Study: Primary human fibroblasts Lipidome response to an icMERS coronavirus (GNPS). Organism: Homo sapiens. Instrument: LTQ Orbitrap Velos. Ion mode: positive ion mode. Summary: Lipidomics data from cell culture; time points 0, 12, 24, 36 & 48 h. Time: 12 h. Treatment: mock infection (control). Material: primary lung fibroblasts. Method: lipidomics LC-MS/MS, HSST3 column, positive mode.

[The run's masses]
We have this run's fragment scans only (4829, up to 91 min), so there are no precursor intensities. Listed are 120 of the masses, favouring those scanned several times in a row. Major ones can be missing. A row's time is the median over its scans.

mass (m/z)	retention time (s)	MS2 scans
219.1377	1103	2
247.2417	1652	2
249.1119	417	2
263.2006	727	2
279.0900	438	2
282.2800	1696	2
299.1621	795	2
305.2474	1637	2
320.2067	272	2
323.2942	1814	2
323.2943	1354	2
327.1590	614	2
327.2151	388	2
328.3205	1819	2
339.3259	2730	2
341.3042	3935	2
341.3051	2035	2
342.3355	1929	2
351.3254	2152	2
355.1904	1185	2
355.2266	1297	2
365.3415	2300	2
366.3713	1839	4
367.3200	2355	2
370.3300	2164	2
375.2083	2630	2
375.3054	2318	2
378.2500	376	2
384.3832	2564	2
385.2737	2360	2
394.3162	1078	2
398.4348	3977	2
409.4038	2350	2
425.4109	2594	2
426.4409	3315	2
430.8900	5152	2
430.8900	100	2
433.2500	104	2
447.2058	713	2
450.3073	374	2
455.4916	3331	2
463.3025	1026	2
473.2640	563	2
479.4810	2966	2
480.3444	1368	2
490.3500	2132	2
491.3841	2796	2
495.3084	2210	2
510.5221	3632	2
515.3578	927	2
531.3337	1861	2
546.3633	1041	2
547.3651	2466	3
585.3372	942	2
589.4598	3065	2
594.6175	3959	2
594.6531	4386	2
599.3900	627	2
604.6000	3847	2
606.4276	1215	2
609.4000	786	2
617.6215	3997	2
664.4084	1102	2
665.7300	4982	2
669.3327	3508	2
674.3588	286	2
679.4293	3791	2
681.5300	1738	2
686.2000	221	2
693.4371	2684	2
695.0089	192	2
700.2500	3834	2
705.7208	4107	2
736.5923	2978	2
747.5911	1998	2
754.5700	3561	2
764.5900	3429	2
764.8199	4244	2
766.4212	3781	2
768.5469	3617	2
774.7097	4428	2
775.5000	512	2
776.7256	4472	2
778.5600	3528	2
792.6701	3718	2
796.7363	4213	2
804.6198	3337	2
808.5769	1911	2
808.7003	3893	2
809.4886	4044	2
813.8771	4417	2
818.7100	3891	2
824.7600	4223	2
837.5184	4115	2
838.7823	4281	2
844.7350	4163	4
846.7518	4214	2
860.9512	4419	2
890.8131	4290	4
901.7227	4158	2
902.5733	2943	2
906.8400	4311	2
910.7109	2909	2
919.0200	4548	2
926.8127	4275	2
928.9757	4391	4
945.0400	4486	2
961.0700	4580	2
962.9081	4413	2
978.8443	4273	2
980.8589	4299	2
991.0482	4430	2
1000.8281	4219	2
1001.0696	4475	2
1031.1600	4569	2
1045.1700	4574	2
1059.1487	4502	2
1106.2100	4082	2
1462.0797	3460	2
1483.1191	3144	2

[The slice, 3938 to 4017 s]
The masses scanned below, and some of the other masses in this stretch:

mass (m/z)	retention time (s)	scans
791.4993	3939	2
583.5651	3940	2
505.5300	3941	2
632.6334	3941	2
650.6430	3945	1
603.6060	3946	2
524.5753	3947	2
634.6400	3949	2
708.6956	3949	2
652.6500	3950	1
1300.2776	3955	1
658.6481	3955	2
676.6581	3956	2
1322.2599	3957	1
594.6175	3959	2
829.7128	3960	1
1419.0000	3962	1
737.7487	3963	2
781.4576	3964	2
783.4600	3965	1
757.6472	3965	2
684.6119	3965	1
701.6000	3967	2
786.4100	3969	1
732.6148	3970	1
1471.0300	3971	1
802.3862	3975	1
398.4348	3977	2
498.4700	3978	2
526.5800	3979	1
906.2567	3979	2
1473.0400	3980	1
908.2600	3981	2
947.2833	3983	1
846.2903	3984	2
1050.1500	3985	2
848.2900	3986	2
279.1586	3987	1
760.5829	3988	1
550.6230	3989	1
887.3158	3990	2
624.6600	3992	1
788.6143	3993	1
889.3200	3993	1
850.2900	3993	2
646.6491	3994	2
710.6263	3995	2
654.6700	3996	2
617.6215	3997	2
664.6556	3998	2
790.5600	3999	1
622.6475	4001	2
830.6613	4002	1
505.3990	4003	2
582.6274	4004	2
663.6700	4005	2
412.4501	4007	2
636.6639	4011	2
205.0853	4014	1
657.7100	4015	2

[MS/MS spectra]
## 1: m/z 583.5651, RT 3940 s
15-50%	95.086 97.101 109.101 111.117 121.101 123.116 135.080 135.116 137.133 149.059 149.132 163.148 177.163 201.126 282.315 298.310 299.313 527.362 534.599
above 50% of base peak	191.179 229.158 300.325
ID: Fragments with one fitting formula: 163.148 C12H19+, 149.132 C11H17+, 137.133 C10H17+, 135.116 C10H15+, 123.116 C9H15+, 121.101 C9H13+, 111.117 C8H15+, 109.101 C8H13+, 97.101 C7H13+, 95.086 C7H11+. No confident formula. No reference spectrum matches.

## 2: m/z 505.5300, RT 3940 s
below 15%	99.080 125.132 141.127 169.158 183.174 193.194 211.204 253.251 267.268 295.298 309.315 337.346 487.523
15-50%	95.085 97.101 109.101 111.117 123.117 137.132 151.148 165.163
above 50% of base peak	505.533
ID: C35H69O+; most likely C35H68O as [M+H]+. No structure assigned. (p = 0.88).
Peak assignments:
m/z 505.533 C35H69O+ (precursor)
m/z 487.523 C35H67+ (loss of H2O)
m/z 337.346 C23H45O+
m/z 309.315 C21H41O+
m/z 295.298 C20H39O+
m/z 267.268 C18H35O+
m/z 253.251 C17H33O+
m/z 211.204 C14H27O+
m/z 193.194 C14H25+
m/z 183.174 C12H23O+
m/z 169.158 C11H21O+
m/z 165.163 C12H21+
m/z 151.148 C11H19+
m/z 141.127 C9H17O+
m/z 137.132 C10H17+
m/z 125.132 C9H17+
m/z 123.117 C9H15+
m/z 111.117 C8H15+
m/z 109.101 C8H13+
m/z 99.080 C6H11O+
m/z 97.101 C7H13+
m/z 95.085 C7H11+
Candidates for C35H68O [M+H]+, with the chance of each:
pentatriacont-26-en-2-one, CCCCCCCCC=CCCCCCCCCCCCCCCCCCCCCCCCC(C)=O (7%)
pentatriacont-9-en-18-one, CCCCCCCCC=CCCCCCCCC(=O)CCCCCCCCCCCCCCCCC (6%)
not listed (87%)

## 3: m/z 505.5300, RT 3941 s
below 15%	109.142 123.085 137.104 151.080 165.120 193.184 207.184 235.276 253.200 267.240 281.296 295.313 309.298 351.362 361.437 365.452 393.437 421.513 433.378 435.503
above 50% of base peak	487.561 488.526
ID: Ion formula C35H69O+; adduct and structure open. This scan alone may not settle the call. Some main peaks are unassigned, so the spectrum may be mixed.

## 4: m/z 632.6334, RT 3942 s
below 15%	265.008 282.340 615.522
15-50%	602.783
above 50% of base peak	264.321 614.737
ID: Ion formula C42H82NO2+; adduct and structure open. This scan alone may not settle the call. Some main peaks are unassigned, so the spectrum may be mixed.

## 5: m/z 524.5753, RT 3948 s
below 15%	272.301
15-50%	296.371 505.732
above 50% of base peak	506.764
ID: Ion formula probably C35H74NO+.

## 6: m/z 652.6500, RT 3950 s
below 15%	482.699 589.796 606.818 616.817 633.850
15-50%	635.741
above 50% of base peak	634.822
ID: Reads as inorganic or metal-containing ion. This scan alone may not settle the call. (p = 0.78)

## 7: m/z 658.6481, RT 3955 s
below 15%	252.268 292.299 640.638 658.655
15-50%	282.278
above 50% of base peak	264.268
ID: Ion formula C44H84NO2+; adduct and structure open. (p = 1.00). Likely class: Sphingolipids.
Peak assignments:
m/z 658.655 C44H84NO2+ (precursor)
m/z 292.299 C20H38N+
m/z 282.278 C18H36NO+
m/z 264.268 C18H34N+
m/z 252.268 C17H34N+

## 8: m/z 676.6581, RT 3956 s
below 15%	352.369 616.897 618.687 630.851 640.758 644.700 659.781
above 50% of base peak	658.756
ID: Ion formula C44H86NO3+; adduct and structure open. This scan alone may not settle the call.

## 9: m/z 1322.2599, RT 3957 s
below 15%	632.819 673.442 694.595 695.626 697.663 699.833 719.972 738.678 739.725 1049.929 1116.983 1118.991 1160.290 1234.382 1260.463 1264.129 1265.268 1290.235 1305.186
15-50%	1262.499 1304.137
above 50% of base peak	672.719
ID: Ion formula probably C84H166N2NaO6+. This ion alone may not settle the call. Some main peaks are unassigned, so the spectrum may be mixed.

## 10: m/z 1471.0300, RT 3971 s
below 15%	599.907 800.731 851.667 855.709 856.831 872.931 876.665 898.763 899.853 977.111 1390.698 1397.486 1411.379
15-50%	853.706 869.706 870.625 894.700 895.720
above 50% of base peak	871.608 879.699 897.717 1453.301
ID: Ion formula probably C81H150NO17P2+. This ion alone may not settle the call. Some main peaks are unassigned, so the spectrum may be mixed.

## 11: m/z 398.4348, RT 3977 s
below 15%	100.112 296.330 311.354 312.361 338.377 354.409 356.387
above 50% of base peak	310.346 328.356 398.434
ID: Ion formula probably C26H56NO+. This scan alone may not settle the call. (p = 0.76).
Peak assignments:
m/z 398.434 C26H56NO+ (precursor)
m/z 338.377 C23H48N+ (loss of C3H8O)
m/z 328.356 C21H46NO+ (loss of C5H10)
m/z 312.361 C21H46N+ (loss of C5H10O)
m/z 310.346 C21H44N+ (loss of C5H12O)

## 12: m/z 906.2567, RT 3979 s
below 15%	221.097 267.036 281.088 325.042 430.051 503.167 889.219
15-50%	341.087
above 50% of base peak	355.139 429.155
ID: Reads as siloxane background ion. This scan alone may not settle the call. (p = 0.93)

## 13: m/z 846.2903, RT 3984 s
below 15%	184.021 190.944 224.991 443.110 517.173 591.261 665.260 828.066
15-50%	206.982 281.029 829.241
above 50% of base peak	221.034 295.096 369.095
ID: Reads as siloxane background ion. This scan alone may not settle the call. (p = 0.93)

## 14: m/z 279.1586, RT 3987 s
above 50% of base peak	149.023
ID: C16H23O4+; most likely C16H22O4 as [M+H]+. No structure assigned. (p = 0.92). Likely class: Benzene and substituted derivatives. This scan alone may not settle the call.
Peak assignments:
m/z 149.023 C8H5O3+

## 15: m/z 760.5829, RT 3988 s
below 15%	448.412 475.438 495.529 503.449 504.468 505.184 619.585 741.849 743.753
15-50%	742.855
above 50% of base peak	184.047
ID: Ion formula probably C42H83NO8P+. Some main peaks are unassigned, so the spectrum may be mixed.

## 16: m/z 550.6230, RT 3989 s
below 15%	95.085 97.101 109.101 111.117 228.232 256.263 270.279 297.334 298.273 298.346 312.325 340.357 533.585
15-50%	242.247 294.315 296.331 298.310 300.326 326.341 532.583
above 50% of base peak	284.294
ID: Fragments with one fitting formula: 109.101 C8H13+, 97.101 C7H13+, 95.085 C7H11+. No confident formula. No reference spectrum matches.

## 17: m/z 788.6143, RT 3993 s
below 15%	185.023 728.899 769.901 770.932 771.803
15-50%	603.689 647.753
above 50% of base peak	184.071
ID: Ion formula C44H87NO8P+; adduct and structure open. This scan alone may not settle the call.

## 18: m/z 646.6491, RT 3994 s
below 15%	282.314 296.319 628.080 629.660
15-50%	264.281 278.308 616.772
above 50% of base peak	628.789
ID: Reads as inorganic or metal-containing ion. (p = 0.80)

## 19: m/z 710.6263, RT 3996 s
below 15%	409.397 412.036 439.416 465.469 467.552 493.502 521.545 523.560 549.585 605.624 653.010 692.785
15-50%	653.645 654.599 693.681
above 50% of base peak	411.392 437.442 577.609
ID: Ion formula C43H84NO6+; adduct and structure open. This scan alone may not settle the call.

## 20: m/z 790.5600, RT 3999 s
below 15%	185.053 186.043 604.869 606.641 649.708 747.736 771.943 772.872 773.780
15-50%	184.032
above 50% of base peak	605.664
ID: Ion formula C42H81NO10P+; adduct and structure open. This scan alone may not settle the call. Some main peaks are unassigned, so the spectrum may be mixed.

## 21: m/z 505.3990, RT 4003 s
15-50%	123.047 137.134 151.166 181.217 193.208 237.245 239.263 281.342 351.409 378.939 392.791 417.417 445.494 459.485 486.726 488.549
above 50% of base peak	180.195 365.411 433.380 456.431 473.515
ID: Ion formula probably C30H53N2O4+. This scan alone may not settle the call.

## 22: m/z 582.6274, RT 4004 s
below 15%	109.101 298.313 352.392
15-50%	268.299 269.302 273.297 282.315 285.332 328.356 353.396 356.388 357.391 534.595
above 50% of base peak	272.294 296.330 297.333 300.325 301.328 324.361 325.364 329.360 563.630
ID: Fragments with one fitting formula: 109.101 C8H13+. No confident formula. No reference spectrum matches.

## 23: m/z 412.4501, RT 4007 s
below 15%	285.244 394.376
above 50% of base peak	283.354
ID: Ion formula C27H58NO+; adduct and structure open. This scan alone may not settle the call. Some main peaks are unassigned, so the spectrum may be mixed.

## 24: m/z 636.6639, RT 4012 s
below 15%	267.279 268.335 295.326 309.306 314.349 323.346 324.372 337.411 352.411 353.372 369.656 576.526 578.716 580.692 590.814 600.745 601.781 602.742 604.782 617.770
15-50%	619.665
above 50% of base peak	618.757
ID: Ion formula probably C42H86NO2+.

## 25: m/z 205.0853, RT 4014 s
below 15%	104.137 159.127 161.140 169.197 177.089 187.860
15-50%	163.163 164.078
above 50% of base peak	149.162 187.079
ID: Ion formula probably C12H13O3+. This scan alone may not settle the call. Some main peaks are unassigned, so the spectrum may be mixed.

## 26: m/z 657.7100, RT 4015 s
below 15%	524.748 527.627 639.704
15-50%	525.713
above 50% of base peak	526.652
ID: Reads as inorganic or metal-containing ion. This scan alone may not settle the call. (p = 0.78)

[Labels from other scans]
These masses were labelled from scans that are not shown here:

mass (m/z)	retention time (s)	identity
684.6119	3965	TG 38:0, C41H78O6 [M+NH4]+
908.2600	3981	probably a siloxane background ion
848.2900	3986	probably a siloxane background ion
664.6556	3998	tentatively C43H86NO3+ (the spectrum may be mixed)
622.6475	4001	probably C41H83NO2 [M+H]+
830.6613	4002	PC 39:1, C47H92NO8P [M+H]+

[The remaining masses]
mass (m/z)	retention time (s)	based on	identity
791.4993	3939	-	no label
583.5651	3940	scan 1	no label
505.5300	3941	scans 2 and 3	probably C35H68O [M+H]+
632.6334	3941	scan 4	probably C42H82NO2+ (the spectrum may be mixed)
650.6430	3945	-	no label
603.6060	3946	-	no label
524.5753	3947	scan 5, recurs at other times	tentatively C35H74NO+ (perhaps background, or a peak's tail)
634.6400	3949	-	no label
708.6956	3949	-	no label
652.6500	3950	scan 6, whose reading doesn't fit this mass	no label
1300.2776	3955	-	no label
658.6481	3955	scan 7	C44H84NO2+
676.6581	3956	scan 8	probably C44H86NO3+
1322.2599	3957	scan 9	tentatively C84H166N2NaO6+ (the spectrum may be mixed)
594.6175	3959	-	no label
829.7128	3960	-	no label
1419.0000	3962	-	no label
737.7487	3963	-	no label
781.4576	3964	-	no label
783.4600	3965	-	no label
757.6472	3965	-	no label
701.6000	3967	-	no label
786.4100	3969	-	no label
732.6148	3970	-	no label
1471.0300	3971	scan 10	tentatively C81H150NO17P2+ (the spectrum may be mixed)
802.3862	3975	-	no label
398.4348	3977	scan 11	tentatively C26H56NO+
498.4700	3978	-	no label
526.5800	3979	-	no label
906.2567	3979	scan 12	probably a siloxane background ion
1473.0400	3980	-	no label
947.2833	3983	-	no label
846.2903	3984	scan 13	probably a siloxane background ion
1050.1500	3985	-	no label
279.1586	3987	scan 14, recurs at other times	probably C16H22O4 [M+H]+ (perhaps background, or a peak's tail)
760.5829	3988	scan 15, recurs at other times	tentatively C42H83NO8P+ (the spectrum may be mixed) (perhaps background, or a peak's tail)
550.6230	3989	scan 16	no label
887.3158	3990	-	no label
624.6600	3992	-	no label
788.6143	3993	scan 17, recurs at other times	probably C44H87NO8P+ (perhaps background, or a peak's tail)
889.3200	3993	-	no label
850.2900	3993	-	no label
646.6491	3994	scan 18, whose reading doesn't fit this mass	no label
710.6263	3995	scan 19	probably C43H84NO6+
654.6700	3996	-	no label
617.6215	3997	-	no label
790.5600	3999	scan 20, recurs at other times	probably C42H81NO10P+ (the spectrum may be mixed) (perhaps background, or a peak's tail)
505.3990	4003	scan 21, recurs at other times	tentatively C30H53N2O4+ (perhaps background, or a peak's tail)
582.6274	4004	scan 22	no label
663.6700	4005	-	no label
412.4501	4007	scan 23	probably C27H58NO+ (the spectrum may be mixed)
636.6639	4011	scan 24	tentatively C42H86NO2+
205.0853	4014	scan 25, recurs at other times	tentatively C12H13O3+ (the spectrum may be mixed) (perhaps background, or a peak's tail)
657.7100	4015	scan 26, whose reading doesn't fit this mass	no label